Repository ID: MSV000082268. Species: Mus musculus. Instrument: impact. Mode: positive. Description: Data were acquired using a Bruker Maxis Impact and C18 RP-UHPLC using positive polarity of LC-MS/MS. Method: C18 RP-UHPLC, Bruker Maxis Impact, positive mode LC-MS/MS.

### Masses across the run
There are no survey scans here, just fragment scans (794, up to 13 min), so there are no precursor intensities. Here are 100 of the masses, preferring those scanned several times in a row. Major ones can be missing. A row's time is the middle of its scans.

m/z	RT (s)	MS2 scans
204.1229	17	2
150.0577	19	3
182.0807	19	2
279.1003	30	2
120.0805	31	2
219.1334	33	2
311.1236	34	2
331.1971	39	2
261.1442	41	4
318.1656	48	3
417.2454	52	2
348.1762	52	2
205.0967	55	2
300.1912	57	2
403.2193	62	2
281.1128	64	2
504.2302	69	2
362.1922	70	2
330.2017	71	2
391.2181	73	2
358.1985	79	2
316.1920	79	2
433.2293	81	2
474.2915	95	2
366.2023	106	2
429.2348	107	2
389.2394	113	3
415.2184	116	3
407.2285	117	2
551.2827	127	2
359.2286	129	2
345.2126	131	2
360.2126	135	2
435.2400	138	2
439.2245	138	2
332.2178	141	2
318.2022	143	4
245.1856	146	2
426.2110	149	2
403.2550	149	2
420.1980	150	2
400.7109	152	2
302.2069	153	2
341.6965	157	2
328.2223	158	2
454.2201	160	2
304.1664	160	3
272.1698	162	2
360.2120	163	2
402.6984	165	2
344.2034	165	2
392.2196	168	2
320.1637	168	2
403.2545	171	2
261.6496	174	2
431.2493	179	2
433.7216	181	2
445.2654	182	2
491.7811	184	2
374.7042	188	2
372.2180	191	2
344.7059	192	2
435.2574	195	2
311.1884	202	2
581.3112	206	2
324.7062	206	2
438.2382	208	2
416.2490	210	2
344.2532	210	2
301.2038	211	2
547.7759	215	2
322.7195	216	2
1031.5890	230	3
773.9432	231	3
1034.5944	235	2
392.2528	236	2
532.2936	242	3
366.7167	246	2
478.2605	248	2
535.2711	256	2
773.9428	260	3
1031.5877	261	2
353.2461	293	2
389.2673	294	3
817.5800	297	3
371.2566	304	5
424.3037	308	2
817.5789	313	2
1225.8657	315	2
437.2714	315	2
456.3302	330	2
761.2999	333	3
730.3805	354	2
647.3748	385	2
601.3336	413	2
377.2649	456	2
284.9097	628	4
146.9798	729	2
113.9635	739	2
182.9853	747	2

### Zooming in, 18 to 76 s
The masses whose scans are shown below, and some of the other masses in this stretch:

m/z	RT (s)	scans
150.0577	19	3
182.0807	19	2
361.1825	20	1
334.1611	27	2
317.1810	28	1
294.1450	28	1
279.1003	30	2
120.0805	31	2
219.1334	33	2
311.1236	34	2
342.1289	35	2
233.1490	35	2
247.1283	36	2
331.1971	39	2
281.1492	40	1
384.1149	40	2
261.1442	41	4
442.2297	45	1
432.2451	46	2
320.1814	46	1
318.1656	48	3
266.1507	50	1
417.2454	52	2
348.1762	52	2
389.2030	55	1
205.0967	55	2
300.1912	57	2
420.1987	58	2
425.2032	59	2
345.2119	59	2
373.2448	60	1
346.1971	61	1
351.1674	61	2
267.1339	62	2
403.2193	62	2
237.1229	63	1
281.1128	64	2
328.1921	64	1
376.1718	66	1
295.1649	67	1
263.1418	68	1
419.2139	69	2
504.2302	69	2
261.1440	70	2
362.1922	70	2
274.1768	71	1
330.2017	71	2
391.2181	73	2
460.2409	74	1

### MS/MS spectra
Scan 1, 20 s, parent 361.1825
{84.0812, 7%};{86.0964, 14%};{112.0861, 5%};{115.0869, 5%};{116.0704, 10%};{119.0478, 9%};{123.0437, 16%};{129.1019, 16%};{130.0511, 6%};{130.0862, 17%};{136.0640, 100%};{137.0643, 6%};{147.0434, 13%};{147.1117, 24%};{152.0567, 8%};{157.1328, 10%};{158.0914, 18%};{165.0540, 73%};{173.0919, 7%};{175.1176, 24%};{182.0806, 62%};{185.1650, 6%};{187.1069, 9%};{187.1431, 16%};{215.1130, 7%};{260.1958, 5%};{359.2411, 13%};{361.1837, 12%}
Low-mass fragments fit 158.0914 C6H12N3O2+, 157.1328 C8H17N2O+, 130.0862 C6H12NO2+, 123.0437 C7H7O2+, 116.0704 C5H10NO2+, 112.0861 C5H10N3+, 86.0964 C5H12N+.

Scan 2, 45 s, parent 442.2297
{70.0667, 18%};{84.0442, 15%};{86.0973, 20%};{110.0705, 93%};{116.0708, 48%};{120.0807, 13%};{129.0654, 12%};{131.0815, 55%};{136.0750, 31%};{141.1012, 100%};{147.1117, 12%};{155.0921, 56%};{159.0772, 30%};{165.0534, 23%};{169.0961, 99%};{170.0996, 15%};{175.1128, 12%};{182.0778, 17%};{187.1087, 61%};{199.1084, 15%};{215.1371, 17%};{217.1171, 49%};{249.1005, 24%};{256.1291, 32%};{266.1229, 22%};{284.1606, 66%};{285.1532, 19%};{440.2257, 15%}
Ion C19H32N5O7+, likely [M+H]+ of C19H31N5O7; structure open. Likely class: Polypeptides.
Peak assignments: 84.0442 = C4H6NO+ | 110.0705 = C5H8N3+ | 116.0708 = C5H10NO2+ | 129.0654 = C5H9N2O2+ | 131.0815 = C5H11N2O2+ | 136.0750 = C8H10NO+ | 141.1012 = C7H13N2O+ | 155.0921 = C6H11N4O+ | 159.0772 = C9H9N3+• | 165.0534 = C9H9O3+ | 169.0961 = C8H13N2O2+ | 187.1087 = C11H13N3+• | 199.1084 = C12H13N3+• | 215.1371 = C10H19N2O3+ | 217.1171 = C9H17N2O4+ | 249.1005 = C16H13N2O+ | 256.1291 = C13H20O5+• | 285.1532 = C12H21N4O4+ (C7H11NO3 lost)
Ranked candidates for C19H31N5O7 [M+H]+: CC(N)C(=O)NC(CO)C(=O)N1CCCC1C(=O)NC(C)C(=O)N1CCCC1C(=O)O (in silico): 11% | CC(NC(=O)C1CCCN1C(=O)C(C)NC(=O)C(N)CO)C(=O)N1CCCC1C(=O)O (in silico): 6% | something else: 83%

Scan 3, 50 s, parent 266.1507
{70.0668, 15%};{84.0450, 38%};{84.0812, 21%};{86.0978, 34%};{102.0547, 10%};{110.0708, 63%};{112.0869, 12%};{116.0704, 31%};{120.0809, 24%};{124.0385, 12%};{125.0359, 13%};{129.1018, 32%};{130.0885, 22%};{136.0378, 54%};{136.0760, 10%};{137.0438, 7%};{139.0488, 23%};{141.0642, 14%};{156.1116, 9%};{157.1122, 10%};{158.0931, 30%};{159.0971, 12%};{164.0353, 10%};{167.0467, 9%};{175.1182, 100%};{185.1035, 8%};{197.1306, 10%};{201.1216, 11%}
Low-mass fragments fit 124.0385 C6H6NO2+, 116.0704 C5H10NO2+, 110.0708 C5H8N3+, 102.0547 C4H8NO2+. Commonly read as 110.0708 (histidine immonium), though other structures fit.

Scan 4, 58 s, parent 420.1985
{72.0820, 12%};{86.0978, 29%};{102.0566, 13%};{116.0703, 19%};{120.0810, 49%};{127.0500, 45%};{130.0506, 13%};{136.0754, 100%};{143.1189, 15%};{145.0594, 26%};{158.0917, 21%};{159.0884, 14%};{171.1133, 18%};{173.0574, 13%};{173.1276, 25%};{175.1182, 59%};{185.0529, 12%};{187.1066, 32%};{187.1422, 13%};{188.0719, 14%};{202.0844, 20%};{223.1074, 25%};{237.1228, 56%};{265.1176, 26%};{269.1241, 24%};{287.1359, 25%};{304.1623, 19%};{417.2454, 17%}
Low-mass fragments fit 173.1276 C8H17N2O2+, 158.0917 C6H12N3O2+, 145.0594 C5H9N2O3+, 136.0754 C8H10NO+, 116.0703 C5H10NO2+. Commonly read as 136.0754 (tyrosine immonium), though other structures fit.

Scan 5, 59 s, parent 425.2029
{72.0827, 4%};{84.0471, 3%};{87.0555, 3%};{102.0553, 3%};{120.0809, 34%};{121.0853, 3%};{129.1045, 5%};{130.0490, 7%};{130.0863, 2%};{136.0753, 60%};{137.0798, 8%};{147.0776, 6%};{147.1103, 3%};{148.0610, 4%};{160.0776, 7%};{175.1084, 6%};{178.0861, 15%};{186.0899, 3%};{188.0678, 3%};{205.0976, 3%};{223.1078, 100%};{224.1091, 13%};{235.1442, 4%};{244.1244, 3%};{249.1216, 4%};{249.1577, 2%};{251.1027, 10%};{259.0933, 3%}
Low-mass fragments fit 136.0753 C8H10NO+, 130.0490 C5H8NO3+. Commonly read as 136.0753 (tyrosine immonium), though other structures fit.

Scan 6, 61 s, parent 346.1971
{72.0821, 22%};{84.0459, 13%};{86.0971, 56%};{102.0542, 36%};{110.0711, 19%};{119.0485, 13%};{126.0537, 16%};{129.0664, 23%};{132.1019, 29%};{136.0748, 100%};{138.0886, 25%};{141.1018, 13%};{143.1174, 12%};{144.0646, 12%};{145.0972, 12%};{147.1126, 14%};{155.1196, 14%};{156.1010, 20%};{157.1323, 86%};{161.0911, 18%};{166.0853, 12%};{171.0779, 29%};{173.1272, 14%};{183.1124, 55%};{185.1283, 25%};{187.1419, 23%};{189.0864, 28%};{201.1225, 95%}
Ion C15H28N3O6+, likely [M+H]+ of C15H27N3O6; structure open.
Peak assignments: 102.0542 = C4H8NO2+ | 110.0711 = C5H8N3+ | 119.0485 = C8H7O+ | 126.0537 = C6H8NO2+ | 132.1019 = C6H14NO2+ | 136.0748 = C8H10NO+ | 141.1018 = C7H13N2O+ | 143.1174 = C7H15N2O+ | 144.0646 = C6H10NO3+ | 145.0972 = C6H13N2O2+ | 156.1010 = C8H14NO2+ (C7H14N2O4 lost) | 157.1323 = C8H17N2O+ (C7H11NO5 lost) | 161.0911 = C6H13N2O3+ (C9H15NO3 lost) | 166.0853 = C9H12NO2+ (C6H16N2O4 lost) | 171.0779 = C10H9N3+• | 173.1272 = C8H17N2O2+ (C7H11NO4 lost) | 183.1124 = C9H15N2O2+ (C6H13NO4 lost) | 185.1283 = C9H17N2O2+ (C6H11NO4 lost) | 189.0864 = C7H13N2O4+ (C8H15NO2 lost) | 201.1225 = C9H17N2O3+ (C6H11NO3 lost)
Ranked candidates for C15H27N3O6 [M+H]+: Glu-Val-Val, CC(C)C(NC(=O)C(NC(=O)C(N)CCC(=O)O)C(C)C)C(=O)O: 41% | Val-Glu-Val, CC(C)C(N)C(=O)NC(CCC(=O)O)C(=O)NC(C(=O)O)C(C)C: 5% | something else: 54%

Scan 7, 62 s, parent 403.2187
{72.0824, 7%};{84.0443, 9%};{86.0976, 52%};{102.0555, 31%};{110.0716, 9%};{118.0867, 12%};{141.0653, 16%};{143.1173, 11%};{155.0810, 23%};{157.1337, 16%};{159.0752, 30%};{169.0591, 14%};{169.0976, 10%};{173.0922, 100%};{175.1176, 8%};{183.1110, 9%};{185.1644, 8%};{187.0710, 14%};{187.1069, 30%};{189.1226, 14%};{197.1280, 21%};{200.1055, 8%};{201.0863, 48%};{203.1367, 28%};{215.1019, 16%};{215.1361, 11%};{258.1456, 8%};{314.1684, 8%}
Ion C17H31N4O7+, likely [M+H]+ of C17H30N4O7; structure open.

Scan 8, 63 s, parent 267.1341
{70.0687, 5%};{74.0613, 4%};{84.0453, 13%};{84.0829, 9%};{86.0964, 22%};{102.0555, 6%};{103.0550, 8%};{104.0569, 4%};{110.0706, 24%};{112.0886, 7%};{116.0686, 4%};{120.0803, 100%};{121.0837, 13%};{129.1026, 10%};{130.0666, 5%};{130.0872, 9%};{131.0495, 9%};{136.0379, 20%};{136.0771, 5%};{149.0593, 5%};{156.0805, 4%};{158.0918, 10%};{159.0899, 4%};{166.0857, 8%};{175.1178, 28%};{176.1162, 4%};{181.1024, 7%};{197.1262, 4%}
Ion C13H19N2O4+, likely [M+H]+ of C13H18N2O4; structure open. Likely class: Carboxylic acids and derivatives. A better scan would help confirm this.
Peak assignments: 86.0964 = C5H12N+ (C8H7NO4 lost) | 136.0379 = C7H6NO2+ (C6H13NO2 lost) | 149.0593 = C9H9O2+ (C4H10N2O2 lost) | 156.0805 = C11H10N+ | 159.0899 = C10H11N2+ (C3H8O4 lost) | 166.0857 = C9H12NO2+ (C4H7NO2 lost)
Ranked candidates for C13H18N2O4 [M+H]+: H-Thr-Phe-OH, CC(O)C(N)C(=O)NC(Cc1ccccc1)C(=O)O: 12% | something else: 88%

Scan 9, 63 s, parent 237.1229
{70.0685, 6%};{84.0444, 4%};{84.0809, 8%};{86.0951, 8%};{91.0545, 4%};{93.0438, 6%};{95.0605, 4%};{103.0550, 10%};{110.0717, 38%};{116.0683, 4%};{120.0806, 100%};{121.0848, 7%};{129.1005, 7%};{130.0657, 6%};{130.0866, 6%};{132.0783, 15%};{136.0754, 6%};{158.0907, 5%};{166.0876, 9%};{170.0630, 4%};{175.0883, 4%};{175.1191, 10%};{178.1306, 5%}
Ion C12H17N2O3+, likely [M+H]+ of C12H16N2O3; structure open. A better scan would help confirm this.
Peak assignments: 84.0444 = C4H6NO+ (C8H11NO2 lost) | 84.0809 = C5H10N+ (C7H7NO3 lost) | 86.0951 = C5H12N+ (C7H5NO3 lost) | 91.0545 = C7H7+ (C5H10N2O3 lost) | 93.0438 = C5H5N2+ (C7H12O3 lost) | 95.0605 = C5H7N2+ (C7H10O3 lost) | 136.0754 = C8H10NO+ (C4H7NO2 lost)

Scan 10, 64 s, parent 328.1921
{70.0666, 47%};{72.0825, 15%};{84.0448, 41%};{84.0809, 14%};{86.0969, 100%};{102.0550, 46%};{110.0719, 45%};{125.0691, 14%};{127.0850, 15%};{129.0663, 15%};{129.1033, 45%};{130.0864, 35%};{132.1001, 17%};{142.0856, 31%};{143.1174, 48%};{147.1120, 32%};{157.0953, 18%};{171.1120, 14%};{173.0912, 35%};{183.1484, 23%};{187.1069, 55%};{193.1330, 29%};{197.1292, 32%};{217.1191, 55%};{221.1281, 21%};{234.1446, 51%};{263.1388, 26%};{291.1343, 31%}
Best ion formula, uncertain: C17H30NO3S+. This spectrum alone may not be enough to confirm it. Much of the strong signal is not assigned to this ion.

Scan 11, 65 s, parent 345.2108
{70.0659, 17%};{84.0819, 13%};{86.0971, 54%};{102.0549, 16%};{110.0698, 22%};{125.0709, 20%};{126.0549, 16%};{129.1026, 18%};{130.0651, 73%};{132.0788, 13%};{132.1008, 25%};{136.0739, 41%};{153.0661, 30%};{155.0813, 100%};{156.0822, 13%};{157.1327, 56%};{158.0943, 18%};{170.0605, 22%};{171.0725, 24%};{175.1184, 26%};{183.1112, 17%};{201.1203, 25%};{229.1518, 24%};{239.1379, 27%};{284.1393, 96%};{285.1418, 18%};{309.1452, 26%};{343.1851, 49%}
Ion C15H29N4O5+, likely [M+H]+ of C15H28N4O5; structure open. A better scan would help confirm this.
Peak assignments: 102.0549 = C4H8NO2+ | 110.0698 = C5H8N3+ | 125.0709 = C6H9N2O+ | 126.0549 = C6H8NO2+ | 130.0651 = C9H8N+ | 132.1008 = C6H14NO2+ | 155.0813 = C7H11N2O2+ (C8H18N2O3 lost) | 157.1327 = C8H17N2O+ (C7H12N2O4 lost) | 183.1112 = C9H15N2O2+ (C6H14N2O3 lost) | 239.1379 = C12H19N2O3+ (C3H10N2O2 lost)
Ranked candidates for C15H28N4O5 [M+H]+: Gln-Val-Val, CC(C)C(NC(=O)C(NC(=O)C(N)CCC(N)=O)C(C)C)C(=O)O: 32% | something else: 68%

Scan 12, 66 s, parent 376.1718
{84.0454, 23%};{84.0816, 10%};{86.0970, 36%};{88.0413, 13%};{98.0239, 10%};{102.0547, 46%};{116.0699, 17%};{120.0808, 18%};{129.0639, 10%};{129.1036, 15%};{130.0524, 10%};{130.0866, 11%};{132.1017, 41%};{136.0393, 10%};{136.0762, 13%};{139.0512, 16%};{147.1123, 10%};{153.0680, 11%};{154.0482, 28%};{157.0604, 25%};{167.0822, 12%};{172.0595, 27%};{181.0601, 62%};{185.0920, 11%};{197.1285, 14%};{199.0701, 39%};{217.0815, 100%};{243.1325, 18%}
Best ion formula, uncertain: C15H26N3O8+. A better scan would help confirm this.
Peak assignments: 98.0239 = C4H4NO2+ | 102.0547 = C4H8NO2+ | 116.0699 = C5H10NO2+ | 132.1017 = C6H14NO2+ | 136.0393 = C7H6NO2+ | 154.0482 = C7H8NO3+ | 157.0604 = C6H9N2O3+ | 172.0595 = C7H10NO4+ | 181.0601 = C8H9N2O3+ (C7H17NO5 lost) | 199.0701 = C8H11N2O4+ (C7H15NO4 lost) | 217.0815 = C8H13N2O5+ (C7H13NO3 lost) | 243.1325 = C11H19N2O4+ (C4H7NO4 lost)

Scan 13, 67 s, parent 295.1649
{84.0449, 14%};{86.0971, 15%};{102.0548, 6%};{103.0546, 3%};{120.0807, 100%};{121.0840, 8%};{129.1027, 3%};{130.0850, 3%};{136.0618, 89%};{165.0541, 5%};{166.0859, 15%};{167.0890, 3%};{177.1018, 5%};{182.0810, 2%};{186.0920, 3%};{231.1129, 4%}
Ion C15H23N2O4+, likely [M+H]+ of C15H22N2O4; structure open. Likely class: Carboxylic acids and derivatives.
Peak assignments: 84.0449 = C4H6NO+ | 102.0548 = C4H8NO2+ (C11H15NO2 lost) | 136.0618 = C7H8N2O+• | 165.0541 = C9H9O3+ (C6H14N2O lost) | 166.0859 = C9H12NO2+ (C6H11NO2 lost) | 177.1018 = C10H13N2O+ (C5H10O3 lost)
Ranked candidates for C15H22N2O4 [M+H]+: H-Leu-Tyr-OH, CC(C)CC(N)C(=O)NC(Cc1ccc(O)cc1)C(=O)O: 12% | Ile-Tyr, CCC(C)C(N)C(=O)NC(Cc1ccc(O)cc1)C(=O)O: 3% | something else: 85%

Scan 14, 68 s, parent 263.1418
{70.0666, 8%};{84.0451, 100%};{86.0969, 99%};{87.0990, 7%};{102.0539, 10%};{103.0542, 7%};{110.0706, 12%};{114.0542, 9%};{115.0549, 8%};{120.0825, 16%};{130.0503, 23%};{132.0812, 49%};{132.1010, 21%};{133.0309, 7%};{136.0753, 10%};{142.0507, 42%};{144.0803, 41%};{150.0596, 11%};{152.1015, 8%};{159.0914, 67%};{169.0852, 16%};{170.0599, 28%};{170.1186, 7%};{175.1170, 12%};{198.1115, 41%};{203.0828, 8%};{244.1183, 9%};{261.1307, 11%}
The ion is C11H23N2O3S+. A better scan would help confirm this.

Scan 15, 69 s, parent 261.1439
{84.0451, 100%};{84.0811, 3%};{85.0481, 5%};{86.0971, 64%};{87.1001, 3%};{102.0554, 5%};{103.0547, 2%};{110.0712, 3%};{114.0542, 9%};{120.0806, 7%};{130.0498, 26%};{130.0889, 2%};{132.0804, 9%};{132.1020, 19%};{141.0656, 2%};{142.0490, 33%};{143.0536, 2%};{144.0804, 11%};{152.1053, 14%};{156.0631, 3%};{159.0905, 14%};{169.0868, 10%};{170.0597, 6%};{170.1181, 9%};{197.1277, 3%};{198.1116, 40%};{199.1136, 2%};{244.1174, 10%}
Ion C11H21N2O5+, likely [M+H]+ of C11H20N2O5; structure open. Likely class: Carboxylic acids and derivatives. A better scan would help confirm this.
Peak assignments: 114.0542 = C5H8NO2+ (C6H13NO3 lost) | 130.0498 = C5H8NO3+ (C6H13NO2 lost) | 132.0804 = C9H10N+ | 132.1020 = C6H14NO2+ (C5H7NO3 lost) | 142.0490 = C6H8NO3+ (C5H13NO2 lost) | 144.0804 = C10H10N+ | 152.1053 = C9H14NO+ (C2H7NO4 lost) | 159.0905 = C10H11N2+ | 198.1116 = C10H16NO3+ (CH5NO2 lost) | 244.1174 = C11H18NO5+ (NH3 lost)
Ranked candidates for C11H20N2O5 [M+H]+: gamma-Glutamylleucine, CC(C)CC(NC(=O)CCC(N)C(=O)O)C(=O)O: 24% | gamma-Glu-Ile, CCC(C)C(NC(=O)CCC(N)C(=O)O)C(=O)O: 14% | 2-[[(4S)-4-amino-4-carboxybutanoyl]amino]hexanoic acid, CCCCC(NC(=O)CCC(N)C(=O)O)C(=O)O: 4% | something else: 58%

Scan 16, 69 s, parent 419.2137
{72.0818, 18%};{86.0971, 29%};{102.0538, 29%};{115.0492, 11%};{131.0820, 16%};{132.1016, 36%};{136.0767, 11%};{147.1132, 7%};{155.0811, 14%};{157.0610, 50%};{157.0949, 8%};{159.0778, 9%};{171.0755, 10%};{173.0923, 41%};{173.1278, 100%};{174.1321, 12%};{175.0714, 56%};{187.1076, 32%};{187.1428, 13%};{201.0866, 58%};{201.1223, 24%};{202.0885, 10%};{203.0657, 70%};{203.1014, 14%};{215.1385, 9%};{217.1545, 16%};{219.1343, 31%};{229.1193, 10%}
Ion C17H31N4O8+, likely [M+H]+ of C17H30N4O8; structure open. A better scan would help confirm this.
Peak assignments: 102.0538 = C4H8NO2+ | 115.0492 = C4H7N2O2+ | 132.1016 = C6H14NO2+ | 155.0811 = C7H11N2O2+ | 171.0755 = C7H11N2O3+ | 173.1278 = C8H17N2O2+ | 187.1076 = C8H15N2O3+ | 187.1428 = C9H19N2O2+ | 201.0866 = C8H13N2O4+ | 201.1223 = C9H17N2O3+ | 203.0657 = C7H11N2O5+ | 203.1014 = C8H15N2O4+ | 215.1385 = C10H19N2O3+ | 229.1193 = C13H15N3O+•

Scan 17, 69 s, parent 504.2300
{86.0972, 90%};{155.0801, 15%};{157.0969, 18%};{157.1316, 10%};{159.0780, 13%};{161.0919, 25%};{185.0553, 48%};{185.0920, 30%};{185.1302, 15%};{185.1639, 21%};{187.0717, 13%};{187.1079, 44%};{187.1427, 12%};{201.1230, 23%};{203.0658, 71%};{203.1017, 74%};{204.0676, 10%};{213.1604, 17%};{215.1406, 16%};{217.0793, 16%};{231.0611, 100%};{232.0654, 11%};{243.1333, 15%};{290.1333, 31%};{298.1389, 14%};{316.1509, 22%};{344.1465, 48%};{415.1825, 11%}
Ion C20H34N5O10+, likely [M+H]+ of C20H33N5O10; structure open. Likely class: Polypeptides.
Peak assignments: 155.0801 = C7H11N2O2+ | 157.0969 = C7H13N2O2+ | 159.0780 = C9H9N3+• | 161.0919 = C6H13N2O3+ | 185.0553 = C7H9N2O4+ | 185.0920 = C8H13N2O3+ | 185.1639 = C10H21N2O+ | 187.1427 = C9H19N2O2+ | 201.1230 = C9H17N2O3+ | 203.0658 = C7H11N2O5+ | 203.1017 = C8H15N2O4+ | 215.1406 = C13H17N3+• | 217.0793 = C6H11N5O4+• | 243.1333 = C11H19N2O4+ | 290.1333 = C11H20N3O6+ | 298.1389 = C13H20N3O5+ | 316.1509 = C15H24O7+•
Ranked candidates for C20H33N5O10 [M+H]+: CC(C)CC(NC(=O)C(CC(=O)O)NC(=O)C(N)CC(=O)O)C(=O)NC(C)C(=O)NC(C)C(=O)O (in silico): 19% | something else: 81%

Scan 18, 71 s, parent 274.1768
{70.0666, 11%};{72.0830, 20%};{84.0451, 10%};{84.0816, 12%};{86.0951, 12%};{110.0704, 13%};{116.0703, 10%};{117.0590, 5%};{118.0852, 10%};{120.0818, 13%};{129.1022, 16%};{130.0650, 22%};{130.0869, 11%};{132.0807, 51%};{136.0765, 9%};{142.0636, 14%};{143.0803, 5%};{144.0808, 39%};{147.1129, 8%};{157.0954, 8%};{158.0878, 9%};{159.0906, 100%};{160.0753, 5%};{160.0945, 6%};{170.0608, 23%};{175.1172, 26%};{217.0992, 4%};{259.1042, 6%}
Low-mass fragments fit 143.0803 C6H11N2O2+, 118.0852 C5H12NO2+, 116.0703 C5H10NO2+, 110.0704 C5H8N3+.

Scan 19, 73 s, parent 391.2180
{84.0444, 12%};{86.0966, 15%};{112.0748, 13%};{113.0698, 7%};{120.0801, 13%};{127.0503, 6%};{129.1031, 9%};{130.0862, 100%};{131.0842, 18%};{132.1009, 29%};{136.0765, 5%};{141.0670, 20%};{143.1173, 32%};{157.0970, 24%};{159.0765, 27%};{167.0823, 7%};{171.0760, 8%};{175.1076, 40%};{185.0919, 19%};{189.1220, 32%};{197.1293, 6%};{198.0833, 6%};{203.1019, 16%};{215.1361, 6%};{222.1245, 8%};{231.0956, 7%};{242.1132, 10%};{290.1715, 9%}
Best ion formula, uncertain: C16H31N4O7+.
Peak assignments: 84.0444 = C4H6NO+ | 86.0966 = C5H12N+ | 112.0748 = C6H10NO+ | 113.0698 = C5H9N2O+ | 127.0503 = C5H7N2O2+ | 130.0862 = C6H12NO2+ | 131.0842 = C10H11+ | 132.1009 = C6H14NO2+ | 143.1173 = C7H15N2O+ | 157.0970 = C7H13N2O2+ | 171.0760 = C7H11N2O3+ | 185.0919 = C8H13N2O3+ | 189.1220 = C8H17N2O3+ | 203.1019 = C8H15N2O4+ (C8H16N2O3 lost) | 231.0956 = C9H15N2O5+ (C7H16N2O2 lost)
Ranked candidates for C16H30N4O7 [M+H]+: CC(C)CC(NC(=O)CNC(=O)C(NC(=O)C(N)C(C)O)C(C)O)C(=O)O (in silico): 8% | CCC(C)C(NC(=O)CNC(=O)C(NC(=O)C(N)C(C)O)C(C)O)C(=O)O (in silico): 5% | something else: 87%

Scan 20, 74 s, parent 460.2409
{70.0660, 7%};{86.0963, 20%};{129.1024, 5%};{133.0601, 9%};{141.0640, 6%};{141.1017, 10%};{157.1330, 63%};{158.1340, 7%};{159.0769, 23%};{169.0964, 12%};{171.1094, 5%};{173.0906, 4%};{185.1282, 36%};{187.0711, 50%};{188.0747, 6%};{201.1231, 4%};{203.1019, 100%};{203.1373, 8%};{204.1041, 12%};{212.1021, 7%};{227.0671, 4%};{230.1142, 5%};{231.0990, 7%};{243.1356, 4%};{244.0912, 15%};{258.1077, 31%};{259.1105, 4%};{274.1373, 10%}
Ion C19H34N5O8+, likely [M+H]+ of C19H33N5O8; structure open.
Peak assignments: 86.0963 = C5H12N+ | 133.0601 = C4H9N2O3+ | 141.1017 = C7H13N2O+ | 157.1330 = C8H17N2O+ | 169.0964 = C8H13N2O2+ | 185.1282 = C9H17N2O2+ | 187.0711 = C7H11N2O4+ | 201.1231 = C9H17N2O3+ | 203.1019 = C8H15N2O4+ | 203.1373 = C9H19N2O3+ | 212.1021 = C9H14N3O3+ | 244.0912 = C9H14N3O5+ | 258.1077 = C10H16N3O5+ | 274.1373 = C11H20N3O5+ (C8H14N2O3 lost)

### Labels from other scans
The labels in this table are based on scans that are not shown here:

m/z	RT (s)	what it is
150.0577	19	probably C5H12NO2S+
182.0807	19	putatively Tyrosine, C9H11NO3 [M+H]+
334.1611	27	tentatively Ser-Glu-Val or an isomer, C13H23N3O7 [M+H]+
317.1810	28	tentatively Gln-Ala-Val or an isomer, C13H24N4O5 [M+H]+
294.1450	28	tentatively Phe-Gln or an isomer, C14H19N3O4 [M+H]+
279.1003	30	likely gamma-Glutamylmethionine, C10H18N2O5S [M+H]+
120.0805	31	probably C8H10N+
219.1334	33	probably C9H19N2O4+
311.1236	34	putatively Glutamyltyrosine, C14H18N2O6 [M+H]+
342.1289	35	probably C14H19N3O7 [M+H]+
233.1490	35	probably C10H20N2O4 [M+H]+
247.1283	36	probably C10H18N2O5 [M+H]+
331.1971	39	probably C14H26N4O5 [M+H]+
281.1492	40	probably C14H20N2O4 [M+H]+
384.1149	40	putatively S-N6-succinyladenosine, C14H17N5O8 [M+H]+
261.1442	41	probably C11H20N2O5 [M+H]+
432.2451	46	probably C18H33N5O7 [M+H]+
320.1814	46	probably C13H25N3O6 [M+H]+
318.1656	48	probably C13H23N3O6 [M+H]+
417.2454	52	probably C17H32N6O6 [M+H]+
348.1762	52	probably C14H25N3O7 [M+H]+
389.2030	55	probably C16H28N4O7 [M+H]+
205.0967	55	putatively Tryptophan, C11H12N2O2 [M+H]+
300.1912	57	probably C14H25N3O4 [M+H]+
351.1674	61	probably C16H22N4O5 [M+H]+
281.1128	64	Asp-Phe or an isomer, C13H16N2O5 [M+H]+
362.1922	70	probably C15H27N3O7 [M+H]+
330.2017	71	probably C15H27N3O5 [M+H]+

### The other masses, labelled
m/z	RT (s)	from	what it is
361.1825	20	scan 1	unassigned
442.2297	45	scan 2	probably C19H31N5O7 [M+H]+
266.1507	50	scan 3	unassigned
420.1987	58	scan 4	unassigned
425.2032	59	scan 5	unassigned
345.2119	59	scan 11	probably C15H28N4O5 [M+H]+
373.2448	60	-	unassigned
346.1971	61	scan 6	probably C15H27N3O6 [M+H]+
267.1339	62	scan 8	probably C13H18N2O4 [M+H]+
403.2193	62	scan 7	probably C17H30N4O7 [M+H]+
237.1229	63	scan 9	probably C12H16N2O3 [M+H]+
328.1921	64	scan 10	tentatively C17H30NO3S+ (the spectrum may be mixed)
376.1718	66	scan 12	tentatively C15H26N3O8+
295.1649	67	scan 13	probably C15H22N2O4 [M+H]+
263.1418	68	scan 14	probably C11H23N2O3S+
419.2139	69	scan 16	probably C17H30N4O8 [M+H]+
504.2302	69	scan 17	probably C20H33N5O10 [M+H]+
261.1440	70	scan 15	probably C11H20N2O5 [M+H]+
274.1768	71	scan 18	unassigned
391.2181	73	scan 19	tentatively C16H31N4O7+
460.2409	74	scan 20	probably C19H33N5O8 [M+H]+